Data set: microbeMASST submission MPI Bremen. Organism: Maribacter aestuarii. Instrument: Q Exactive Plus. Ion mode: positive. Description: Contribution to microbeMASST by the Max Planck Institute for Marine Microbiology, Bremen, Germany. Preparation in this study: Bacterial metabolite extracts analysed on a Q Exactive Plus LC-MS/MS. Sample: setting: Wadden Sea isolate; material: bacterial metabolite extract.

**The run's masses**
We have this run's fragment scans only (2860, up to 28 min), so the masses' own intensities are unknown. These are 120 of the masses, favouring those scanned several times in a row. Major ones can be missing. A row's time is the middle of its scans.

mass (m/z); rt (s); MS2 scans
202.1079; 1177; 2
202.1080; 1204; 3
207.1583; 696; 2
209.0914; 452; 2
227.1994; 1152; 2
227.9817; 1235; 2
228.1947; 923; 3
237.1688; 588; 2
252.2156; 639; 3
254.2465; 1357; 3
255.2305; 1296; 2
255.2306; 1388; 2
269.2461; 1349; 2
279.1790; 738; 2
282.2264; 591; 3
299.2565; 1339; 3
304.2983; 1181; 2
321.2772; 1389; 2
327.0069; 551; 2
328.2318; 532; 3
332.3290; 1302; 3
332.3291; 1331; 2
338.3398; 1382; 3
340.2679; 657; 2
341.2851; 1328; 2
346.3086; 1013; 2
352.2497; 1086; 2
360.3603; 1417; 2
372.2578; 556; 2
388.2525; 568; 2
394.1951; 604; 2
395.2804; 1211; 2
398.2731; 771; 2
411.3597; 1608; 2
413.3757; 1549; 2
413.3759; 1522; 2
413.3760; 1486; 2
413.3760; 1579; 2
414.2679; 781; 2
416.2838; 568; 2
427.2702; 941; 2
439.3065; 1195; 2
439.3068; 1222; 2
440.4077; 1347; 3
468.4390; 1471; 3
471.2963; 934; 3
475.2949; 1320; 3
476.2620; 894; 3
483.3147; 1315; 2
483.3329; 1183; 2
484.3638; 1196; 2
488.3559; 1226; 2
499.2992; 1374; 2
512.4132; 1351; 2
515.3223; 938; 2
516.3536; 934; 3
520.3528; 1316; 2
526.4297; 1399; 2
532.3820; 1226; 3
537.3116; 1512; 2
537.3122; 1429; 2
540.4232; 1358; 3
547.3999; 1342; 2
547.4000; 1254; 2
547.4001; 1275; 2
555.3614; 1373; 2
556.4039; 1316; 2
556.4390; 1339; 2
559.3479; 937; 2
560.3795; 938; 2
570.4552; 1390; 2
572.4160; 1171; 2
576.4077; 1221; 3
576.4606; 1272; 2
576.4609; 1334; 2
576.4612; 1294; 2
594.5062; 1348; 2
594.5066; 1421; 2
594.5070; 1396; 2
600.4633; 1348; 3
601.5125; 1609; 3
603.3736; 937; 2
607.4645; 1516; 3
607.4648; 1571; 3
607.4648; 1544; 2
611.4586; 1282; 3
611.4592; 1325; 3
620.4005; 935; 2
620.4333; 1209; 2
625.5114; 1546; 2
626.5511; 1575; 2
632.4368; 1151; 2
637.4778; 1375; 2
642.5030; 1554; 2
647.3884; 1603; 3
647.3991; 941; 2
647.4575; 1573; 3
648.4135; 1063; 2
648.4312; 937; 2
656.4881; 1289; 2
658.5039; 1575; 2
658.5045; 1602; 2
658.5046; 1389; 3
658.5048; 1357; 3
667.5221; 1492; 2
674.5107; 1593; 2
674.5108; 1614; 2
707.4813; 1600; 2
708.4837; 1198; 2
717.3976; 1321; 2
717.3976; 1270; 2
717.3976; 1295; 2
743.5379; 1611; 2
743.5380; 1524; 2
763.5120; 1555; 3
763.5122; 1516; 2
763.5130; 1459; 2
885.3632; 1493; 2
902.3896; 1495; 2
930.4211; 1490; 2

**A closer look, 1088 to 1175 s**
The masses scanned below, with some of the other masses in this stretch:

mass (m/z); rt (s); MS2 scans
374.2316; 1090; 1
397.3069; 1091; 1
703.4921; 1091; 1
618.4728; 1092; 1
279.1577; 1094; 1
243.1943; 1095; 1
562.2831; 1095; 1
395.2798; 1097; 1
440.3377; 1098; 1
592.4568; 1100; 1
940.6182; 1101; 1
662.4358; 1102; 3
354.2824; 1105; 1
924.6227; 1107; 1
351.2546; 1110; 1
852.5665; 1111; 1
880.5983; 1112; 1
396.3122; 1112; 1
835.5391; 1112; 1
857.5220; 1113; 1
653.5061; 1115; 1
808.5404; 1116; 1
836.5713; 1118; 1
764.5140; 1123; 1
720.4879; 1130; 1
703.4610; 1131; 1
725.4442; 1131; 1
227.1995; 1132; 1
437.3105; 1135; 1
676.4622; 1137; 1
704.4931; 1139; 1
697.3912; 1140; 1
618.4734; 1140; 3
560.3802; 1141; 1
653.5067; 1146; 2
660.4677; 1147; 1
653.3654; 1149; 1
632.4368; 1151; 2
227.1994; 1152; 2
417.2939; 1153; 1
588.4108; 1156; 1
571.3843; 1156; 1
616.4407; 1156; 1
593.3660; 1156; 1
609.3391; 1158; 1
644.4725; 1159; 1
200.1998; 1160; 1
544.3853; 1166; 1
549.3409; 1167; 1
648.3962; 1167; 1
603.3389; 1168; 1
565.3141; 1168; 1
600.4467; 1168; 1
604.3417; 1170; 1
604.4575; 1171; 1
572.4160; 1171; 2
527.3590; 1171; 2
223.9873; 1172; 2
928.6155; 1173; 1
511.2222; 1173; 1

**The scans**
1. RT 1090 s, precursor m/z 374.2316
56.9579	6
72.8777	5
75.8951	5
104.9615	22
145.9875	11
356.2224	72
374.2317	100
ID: Best ion formula, uncertain: C22H32NO4+. May be an in-source fragment.
Peak formulas, by exact mass:
- 374.2317: C22H32NO4+ precursor
- 356.2224: C22H30NO3+

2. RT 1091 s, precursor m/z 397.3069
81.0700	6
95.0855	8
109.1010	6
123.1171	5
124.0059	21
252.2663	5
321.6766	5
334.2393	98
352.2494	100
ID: Small ions: 109.1010 C8H13+, 95.0855 C7H11+, 81.0700 C6H9+. No formula scored well. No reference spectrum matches.

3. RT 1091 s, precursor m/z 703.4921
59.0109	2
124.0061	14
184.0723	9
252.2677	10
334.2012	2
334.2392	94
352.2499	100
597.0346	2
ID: The ion is C34H75N2O8S2+. This ion alone may not settle the call.

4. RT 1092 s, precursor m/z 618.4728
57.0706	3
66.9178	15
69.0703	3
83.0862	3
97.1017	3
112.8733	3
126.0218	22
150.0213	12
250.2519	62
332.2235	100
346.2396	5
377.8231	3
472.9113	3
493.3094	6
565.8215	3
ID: The ion is C34H68NO6S+.

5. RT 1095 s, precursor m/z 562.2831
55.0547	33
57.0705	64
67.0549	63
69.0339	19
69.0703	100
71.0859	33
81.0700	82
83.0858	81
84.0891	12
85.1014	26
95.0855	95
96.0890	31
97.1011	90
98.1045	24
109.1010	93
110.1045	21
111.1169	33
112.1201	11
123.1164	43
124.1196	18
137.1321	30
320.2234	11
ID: Best ion formula, uncertain: C26H44NO12+.
Peak formulas, by exact mass:
- 137.1321: C10H17+
- 111.1169: C8H15+
- 109.1010: C8H13+
- 97.1011: C7H13+
- 95.0855: C7H11+
- 85.1014: C6H13+
- 83.0858: C6H11+
- 81.0700: C6H9+
- 71.0859: C5H11+
- 69.0703: C5H9+
- 69.0339: C4H5O+
- 67.0549: C5H7+
- 57.0705: C4H9+
- 55.0547: C4H7+

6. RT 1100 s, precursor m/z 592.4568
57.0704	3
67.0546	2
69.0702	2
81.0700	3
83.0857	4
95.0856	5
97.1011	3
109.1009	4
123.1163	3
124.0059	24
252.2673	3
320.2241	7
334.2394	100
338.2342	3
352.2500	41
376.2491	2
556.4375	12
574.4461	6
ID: Ion C32H66NO6S+, likely [M+H]+ of C32H65NO6S; structure open.

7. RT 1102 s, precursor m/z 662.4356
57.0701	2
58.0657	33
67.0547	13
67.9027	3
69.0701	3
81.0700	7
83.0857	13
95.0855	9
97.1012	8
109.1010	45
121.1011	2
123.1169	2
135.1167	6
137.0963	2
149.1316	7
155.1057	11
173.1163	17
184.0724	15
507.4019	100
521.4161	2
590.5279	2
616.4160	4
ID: Ion C34H65NO9P+, likely [M+H]+ of C34H64NO9P; structure open. Class: Glycerophospholipids.
Peak formulas, by exact mass:
- 184.0724: C5H15NO4P+
- 173.1163: C9H17O3+
- 155.1057: C9H15O2+
- 149.1316: C11H17+
- 135.1167: C10H15+
- 109.1010: C8H13+
- 97.1012: C7H13+
- 95.0855: C7H11+
- 83.0857: C6H11+
- 81.0700: C6H9+
- 67.0547: C5H7+
- 58.0657: C3H8N+

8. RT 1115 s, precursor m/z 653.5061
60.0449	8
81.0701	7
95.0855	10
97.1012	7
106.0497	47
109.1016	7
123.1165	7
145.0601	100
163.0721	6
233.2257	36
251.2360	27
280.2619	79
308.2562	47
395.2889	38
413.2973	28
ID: Tentatively CCCCCC=CCCCCCCCC(=O)OC(CCCCCCCC)CCCCCCCC(=O)NCC(=O)NC(CO)C(=O)O or a related isomer (C37H68N2O7, [M+H]+). Class: Carboxylic acids and derivatives.
Peak formulas, by exact mass:
- 395.2889: C22H39N2O4+
- 251.2360: C17H31O+
- 233.2257: C17H29+
- 163.0721: C5H11N2O4+
- 145.0601: C5H9N2O3+
- 109.1016: C8H13+
- 106.0497: C3H8NO3+
- 97.1012: C7H13+
- 95.0855: C7H11+
- 81.0701: C6H9+
- 60.0449: C2H6NO+

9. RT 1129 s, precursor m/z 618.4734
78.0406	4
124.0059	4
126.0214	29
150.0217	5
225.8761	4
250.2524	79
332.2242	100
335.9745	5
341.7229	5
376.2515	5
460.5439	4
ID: Tentatively Flavocristamide A, CC(C)CCCCCCCCCC=CC(O)C(CS(=O)(=O)O)NC(=O)CC(O)CCCCCCCCCCCC(C)C or a related isomer (C34H67NO6S, [M+H]+). Class: Fatty Acyls.
Possible structures for C34H67NO6S [M+H]+ (probability):
- Flavocristamide A, CC(C)CCCCCCCCCC=CC(O)C(CS(=O)(=O)O)NC(=O)CC(O)CCCCCCCCCCCC(C)C: 42%
- CCCCCCCCCCCCC=CC(O)C(CS(=O)(=O)O)NC(=O)C(O)CCCCCCCCCCCCCCC: 5%
- other: 53%
Peak formulas, by exact mass:
- 376.2515: C19H38NO4S+
- 332.2242: C17H34NO3S+
- 250.2524: C17H32N+
- 150.0217: C4H8NO3S+
- 126.0214: C2H8NO3S+
- 124.0059: C2H6NO3S+

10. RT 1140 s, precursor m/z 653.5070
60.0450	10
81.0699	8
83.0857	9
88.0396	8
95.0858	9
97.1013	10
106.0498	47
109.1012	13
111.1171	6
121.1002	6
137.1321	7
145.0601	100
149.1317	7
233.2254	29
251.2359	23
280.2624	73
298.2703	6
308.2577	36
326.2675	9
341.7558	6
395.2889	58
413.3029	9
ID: Tentatively CCCCCC=CCCCCCCCC(=O)OC(CCCCCCCC)CCCCCCCC(=O)NCC(=O)NC(CO)C(=O)O or a related isomer (C37H68N2O7, [M+H]+). Class: Carboxylic acids and derivatives.
Peak formulas, by exact mass:
- 395.2889: C22H39N2O4+
- 308.2577: C19H34NO2+
- 280.2624: C18H34NO+
- 251.2359: C17H31O+
- 233.2254: C17H29+
- 149.1317: C11H17+
- 145.0601: C5H9N2O3+
- 137.1321: C10H17+
- 121.1002: C9H13+
- 111.1171: C8H15+
- 109.1012: C8H13+
- 106.0498: C3H8NO3+
- 97.1013: C7H13+
- 95.0858: C7H11+
- 88.0396: C3H6NO2+
- 83.0857: C6H11+
- 81.0699: C6H9+
- 60.0450: C2H6NO+

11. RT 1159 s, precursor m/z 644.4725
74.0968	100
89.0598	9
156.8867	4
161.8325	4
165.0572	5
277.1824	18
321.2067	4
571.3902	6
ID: Small ions: 89.0598 C4H9O2+, 74.0968 C4H12N+. No formula scored well. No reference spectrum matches.

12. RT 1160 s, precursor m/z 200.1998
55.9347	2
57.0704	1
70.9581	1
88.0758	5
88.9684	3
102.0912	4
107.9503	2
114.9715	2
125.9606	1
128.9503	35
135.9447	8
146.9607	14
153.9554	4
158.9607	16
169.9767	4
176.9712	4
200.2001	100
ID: Best ion formula, uncertain: C12H26NO+.

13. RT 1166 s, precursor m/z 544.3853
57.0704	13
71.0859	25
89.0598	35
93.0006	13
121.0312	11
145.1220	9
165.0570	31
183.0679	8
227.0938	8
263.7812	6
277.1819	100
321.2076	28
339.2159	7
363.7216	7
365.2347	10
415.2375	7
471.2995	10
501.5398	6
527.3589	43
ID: Ion C26H58NO8S+, likely [M+NH4]+ of C26H54O8S; structure open.

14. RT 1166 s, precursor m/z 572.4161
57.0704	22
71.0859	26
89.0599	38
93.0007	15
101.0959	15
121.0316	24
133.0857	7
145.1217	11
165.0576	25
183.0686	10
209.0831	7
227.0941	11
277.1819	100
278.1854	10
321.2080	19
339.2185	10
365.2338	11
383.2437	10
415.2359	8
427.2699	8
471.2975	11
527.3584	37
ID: Small ions: 145.1217 C8H17O2+, 133.0857 C6H13O3+, 101.0959 C6H13O+, 89.0599 C4H9O2+, 71.0859 C5H11+. Commonly read as 89.0599 (polyethylene glycol unit), though other structures fit. No formula scored well. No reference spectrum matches.

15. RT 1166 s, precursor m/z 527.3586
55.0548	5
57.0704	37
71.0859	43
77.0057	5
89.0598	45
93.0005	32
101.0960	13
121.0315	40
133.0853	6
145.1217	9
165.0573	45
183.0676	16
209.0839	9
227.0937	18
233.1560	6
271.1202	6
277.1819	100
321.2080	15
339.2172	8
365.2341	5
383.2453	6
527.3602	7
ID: Best ion formula, uncertain: C26H55O8S+. This ion alone may not settle the call.
Peak formulas, by exact mass:
- 527.3602: C26H55O8S+ precursor
- 383.2453: C18H39O6S+
- 365.2341: C18H37O5S+
- 321.2080: C16H33O4S+
- 277.1819: C14H29O3S+
- 271.1202: C10H23O6S+
- 233.1560: C12H25O2S+
- 227.0937: C8H19O5S+
- 209.0839: C8H17O4S+
- 183.0676: C6H15O4S+
- 165.0573: C6H13O3S+
- 145.1217: C8H17O2+
- 133.0853: C6H13O3+
- 121.0315: C4H9O2S+
- 101.0960: C6H13O+
- 93.0005: C2H5O2S+
- 89.0598: C4H9O2+
- 77.0057: C2H5OS+
- 71.0859: C5H11+
- 57.0704: C4H9+
- 55.0548: C4H7+

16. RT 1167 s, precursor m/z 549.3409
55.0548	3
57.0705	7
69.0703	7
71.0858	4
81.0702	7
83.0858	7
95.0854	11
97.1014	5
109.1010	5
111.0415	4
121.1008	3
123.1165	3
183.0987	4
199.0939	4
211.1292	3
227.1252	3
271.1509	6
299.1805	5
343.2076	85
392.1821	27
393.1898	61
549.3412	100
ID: Comes out with scan 13, and the two masses fit one molecule, C26H54O8S, as [M+NH4]+ there and [M+Na]+ here. That would make the ion C26H54NaO8S+.
Peak formulas, by exact mass:
- 549.3412: C26H54NaO8S+ precursor
- 343.2076: C16H32NaO6+
- 199.0939: C8H16NaO4+
- 183.0987: C8H16NaO3+
- 111.0415: C4H8NaO2+
- 109.1010: C8H13+
- 97.1014: C7H13+
- 95.0854: C7H11+
- 83.0858: C6H11+
- 81.0702: C6H9+
- 71.0858: C5H11+
- 69.0703: C5H9+
- 57.0705: C4H9+

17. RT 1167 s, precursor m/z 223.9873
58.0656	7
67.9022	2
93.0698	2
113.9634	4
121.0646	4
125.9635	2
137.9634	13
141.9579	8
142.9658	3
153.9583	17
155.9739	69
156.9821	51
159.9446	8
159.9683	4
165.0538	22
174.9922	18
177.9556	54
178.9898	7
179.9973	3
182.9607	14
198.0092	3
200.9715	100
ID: Likely inorganic or metal-containing ion.

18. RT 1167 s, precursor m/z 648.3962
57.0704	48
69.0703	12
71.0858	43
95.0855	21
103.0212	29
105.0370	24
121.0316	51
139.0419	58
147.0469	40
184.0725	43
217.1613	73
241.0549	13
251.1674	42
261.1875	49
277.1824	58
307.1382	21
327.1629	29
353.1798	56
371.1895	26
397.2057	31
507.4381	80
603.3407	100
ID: Losses from the precursor: C2H7N to 603.3407. Small ions: 95.0855 C7H11+, 71.0858 C5H11+, 69.0703 C5H9+. No formula scored well. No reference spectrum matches.

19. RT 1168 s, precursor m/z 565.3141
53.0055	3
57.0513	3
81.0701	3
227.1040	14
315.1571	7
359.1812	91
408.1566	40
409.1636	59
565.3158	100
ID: Elutes with scan 13, and together they fit one molecule, C26H54O8S, as [M+NH4]+ there and [M+K]+ here. So this ion is probably C26H54KO8S+.

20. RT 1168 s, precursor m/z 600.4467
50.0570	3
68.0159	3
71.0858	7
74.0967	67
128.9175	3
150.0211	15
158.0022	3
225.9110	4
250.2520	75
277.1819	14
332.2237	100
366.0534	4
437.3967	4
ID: Small ions: 74.0967 C4H12N+, 71.0858 C5H11+. No formula scored well. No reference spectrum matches.

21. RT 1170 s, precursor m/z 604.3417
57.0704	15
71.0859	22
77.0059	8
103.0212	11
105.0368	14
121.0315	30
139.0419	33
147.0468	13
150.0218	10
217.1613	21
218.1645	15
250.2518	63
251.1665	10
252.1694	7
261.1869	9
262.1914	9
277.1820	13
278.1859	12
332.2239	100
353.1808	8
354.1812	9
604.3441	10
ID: Small ions: 71.0859 C5H11+, 57.0704 C4H9+. Candidate ion formulas, none certain: C29H54N3O6S2+ 0.45. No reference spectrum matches.

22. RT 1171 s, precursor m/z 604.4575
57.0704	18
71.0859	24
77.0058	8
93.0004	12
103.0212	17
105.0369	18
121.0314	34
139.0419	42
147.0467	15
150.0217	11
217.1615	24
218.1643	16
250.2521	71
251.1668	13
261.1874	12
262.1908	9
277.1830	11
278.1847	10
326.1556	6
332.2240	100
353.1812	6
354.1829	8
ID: Ion C33H66NO6S+, likely [M+H]+ of C33H65NO6S; structure open.
Possible structures for C33H65NO6S [M+H]+ (probability):
- CC(C)CCCCCCCCCC=CC(O)C(CS(=O)(=O)O)NC(=O)C(O)CCCCCCCCCCCC(C)C (in silico): 16%
- other: 84%
Peak formulas, by exact mass:
- 332.2240: C17H34NO3S+
- 277.1830: C14H29O3S+
- 261.1874: C14H29O2S+
- 251.1668: C12H27O3S+
- 250.2521: C17H32N+
- 217.1615: C12H25OS+
- 150.0217: C4H8NO3S+
- 147.0467: C6H11O2S+
- 139.0419: C4H11O3S+
- 121.0314: C4H9O2S+
- 105.0369: C4H9OS+
- 103.0212: C4H7OS+
- 93.0004: C2H5O2S+
- 77.0058: C2H5OS+
- 71.0859: C5H11+
- 57.0704: C4H9+

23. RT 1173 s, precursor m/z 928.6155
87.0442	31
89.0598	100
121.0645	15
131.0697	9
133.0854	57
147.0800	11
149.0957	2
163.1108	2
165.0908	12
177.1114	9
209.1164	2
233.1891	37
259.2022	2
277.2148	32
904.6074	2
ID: Tentatively CC(C)(C)CC(C)(C)c1ccc(OCCOCCOCCOCCOCCOCCOCCOCCOCCOCCOCCOCCOCCOCCOCCOCCO)cc1 or a related isomer (C46H86O17, [M+NH4]+).
Possible structures for C46H86O17 [M+NH4]+ (probability):
- CC(C)(C)CC(C)(C)c1ccc(OCCOCCOCCOCCOCCOCCOCCOCCOCCOCCOCCOCCOCCOCCOCCOCCO)cc1: 32%
- CCCCCCCCc1ccc(OCCOCCOCCOCCOCCOCCOCCOCCOCCOCCOCCOCCOCCOCCOCCOCCO)cc1: 14%
- other: 54%
Peak formulas, by exact mass:
- 233.1891: C16H25O+
- 177.1114: C8H17O4+
- 165.0908: C10H13O2+
- 147.0800: C10H11O+
- 133.0854: C6H13O3+
- 131.0697: C6H11O3+
- 121.0645: C8H9O+
- 89.0598: C4H9O2+
- 87.0442: C4H7O2+

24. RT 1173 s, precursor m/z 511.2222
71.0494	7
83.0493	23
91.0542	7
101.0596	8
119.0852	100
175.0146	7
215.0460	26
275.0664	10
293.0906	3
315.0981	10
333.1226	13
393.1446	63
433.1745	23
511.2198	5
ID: Best ion formula, uncertain: C29H36O6P+.
Possible structures for C29H35O6P [M+H]+ (probability):
- CC(C)(c1ccccc1)c1ccc(OP2(=O)OCC(CO)(CO)CO2)c(C(C)(C)c2ccccc2)c1 (in silico): 10%
- other: 90%
Peak formulas, by exact mass:
- 511.2198: C29H36O6P+ precursor
- 393.1446: C20H26O6P+
- 315.0981: C14H20O6P+
- 215.0460: C9H12O4P+
- 175.0146: C6H8O4P+
- 119.0852: C9H11+
- 101.0596: C5H9O2+
- 91.0542: C7H7+
- 83.0493: C5H7O+
- 71.0494: C4H7O+

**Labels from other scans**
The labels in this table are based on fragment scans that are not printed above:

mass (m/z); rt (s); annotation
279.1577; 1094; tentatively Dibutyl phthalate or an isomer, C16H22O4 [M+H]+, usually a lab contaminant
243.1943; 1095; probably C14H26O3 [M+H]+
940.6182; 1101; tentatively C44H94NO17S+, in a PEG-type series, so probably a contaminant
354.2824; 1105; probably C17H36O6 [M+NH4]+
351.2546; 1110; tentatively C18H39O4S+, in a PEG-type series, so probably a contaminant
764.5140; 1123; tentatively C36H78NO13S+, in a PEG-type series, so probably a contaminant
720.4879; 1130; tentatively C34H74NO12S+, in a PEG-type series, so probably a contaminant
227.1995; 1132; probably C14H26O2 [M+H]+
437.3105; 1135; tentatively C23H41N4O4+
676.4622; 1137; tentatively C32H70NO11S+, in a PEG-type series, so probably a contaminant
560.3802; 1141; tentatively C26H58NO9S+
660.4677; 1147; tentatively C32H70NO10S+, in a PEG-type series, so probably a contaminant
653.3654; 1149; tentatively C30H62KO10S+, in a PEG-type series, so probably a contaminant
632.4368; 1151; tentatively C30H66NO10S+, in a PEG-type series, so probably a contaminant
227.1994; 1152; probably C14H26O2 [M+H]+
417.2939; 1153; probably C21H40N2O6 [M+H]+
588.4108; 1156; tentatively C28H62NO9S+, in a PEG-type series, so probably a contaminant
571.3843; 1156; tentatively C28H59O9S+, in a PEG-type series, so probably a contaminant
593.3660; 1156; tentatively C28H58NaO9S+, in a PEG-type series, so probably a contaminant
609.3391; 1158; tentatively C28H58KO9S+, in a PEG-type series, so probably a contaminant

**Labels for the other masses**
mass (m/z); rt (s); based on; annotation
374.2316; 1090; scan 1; tentatively C22H32NO4+
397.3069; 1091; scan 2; not assigned
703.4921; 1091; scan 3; probably C34H75N2O8S2+
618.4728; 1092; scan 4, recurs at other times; probably C34H68NO6S+ (perhaps background, or a peak's tail)
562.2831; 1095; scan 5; tentatively C26H44NO12+
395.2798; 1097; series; probably a PEG-type polymer or detergent, one of a series 44.026 Da apart in neutral mass
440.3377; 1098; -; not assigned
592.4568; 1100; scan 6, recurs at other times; probably C32H65NO6S [M+H]+ (perhaps background, or a peak's tail)
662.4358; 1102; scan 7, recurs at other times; probably C34H64NO9P [M+H]+ (perhaps background, or a peak's tail)
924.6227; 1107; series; probably a PEG-type polymer or detergent, one of a series 44.026 Da apart in neutral mass
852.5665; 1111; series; probably a PEG-type polymer or detergent, one of a series 44.026 Da apart in neutral mass
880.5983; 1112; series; probably a PEG-type polymer or detergent, one of a series 44.026 Da apart in neutral mass
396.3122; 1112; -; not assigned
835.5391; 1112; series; probably a PEG-type polymer or detergent, one of a series 44.026 Da apart in neutral mass
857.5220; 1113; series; probably a PEG-type polymer or detergent, one of a series 44.026 Da apart in neutral mass
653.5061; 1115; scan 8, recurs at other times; tentatively CCCCCC=CCCCCCCCC(=O)OC(CCCCCCCC)CCCCCCCC(=O)NCC(=O)NC(CO)C(=O)O or an isomer, C37H68N2O7 [M+H]+ (perhaps background, or a peak's tail)
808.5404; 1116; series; probably a PEG-type polymer or detergent, one of a series 44.026 Da apart in neutral mass
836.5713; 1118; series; probably a PEG-type polymer or detergent, one of a series 44.026 Da apart in neutral mass
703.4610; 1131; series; probably a PEG-type polymer or detergent, one of a series 44.026 Da apart in neutral mass
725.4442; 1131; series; probably a PEG-type polymer or detergent, one of a series 44.026 Da apart in neutral mass
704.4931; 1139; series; probably a PEG-type polymer or detergent, one of a series 44.026 Da apart in neutral mass
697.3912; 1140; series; probably a PEG-type polymer or detergent, one of a series 44.026 Da apart in neutral mass
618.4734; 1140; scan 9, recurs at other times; tentatively Flavocristamide A or an isomer, C34H67NO6S [M+H]+ (perhaps background, or a peak's tail)
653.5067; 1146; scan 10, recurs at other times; tentatively CCCCCC=CCCCCCCCC(=O)OC(CCCCCCCC)CCCCCCCC(=O)NCC(=O)NC(CO)C(=O)O or an isomer, C37H68N2O7 [M+H]+ (perhaps background, or a peak's tail)
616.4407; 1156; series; probably a PEG-type polymer or detergent, one of a series 44.026 Da apart in neutral mass
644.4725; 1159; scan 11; not assigned
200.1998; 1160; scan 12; tentatively C12H26NO+
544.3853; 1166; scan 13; probably C26H54O8S [M+NH4]+, in a PEG-type series, so probably a contaminant
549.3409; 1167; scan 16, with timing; probably [M+Na]+ of the molecule that gives 544.3853 (C26H54O8S), in a PEG-type series, so probably a contaminant
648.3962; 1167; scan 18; not assigned
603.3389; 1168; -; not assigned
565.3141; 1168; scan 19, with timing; probably [M+K]+ of the molecule that gives 544.3853 (C26H54O8S), in a PEG-type series, so probably a contaminant
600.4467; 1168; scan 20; not assigned
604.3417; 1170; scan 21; not assigned
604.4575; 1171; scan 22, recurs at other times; probably C33H65NO6S [M+H]+ (perhaps background, or a peak's tail)
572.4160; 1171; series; probably a PEG-type polymer or detergent, one of a series 44.026 Da apart in neutral mass
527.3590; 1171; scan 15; tentatively C26H55O8S+, in a PEG-type series, so probably a contaminant
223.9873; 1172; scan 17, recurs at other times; probably an inorganic or metal-containing ion (perhaps background, or a peak's tail)
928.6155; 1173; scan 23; tentatively CC(C)(C)CC(C)(C)c1ccc(OCCOCCOCCOCCOCCOCCOCCOCCOCCOCCOCCOCCOCCOCCOCCOCCO)cc1 or an isomer, C46H86O17 [M+NH4]+, usually a lab contaminant
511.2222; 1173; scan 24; tentatively C29H36O6P+

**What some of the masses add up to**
- At 1166 s, 3 masses probably come from one molecule, C26H54O8S, in a PEG-type series, so probably a contaminant: 544.3853 [M+NH4]+, 549.3409 [M+Na]+ and 565.3141 [M+K]+.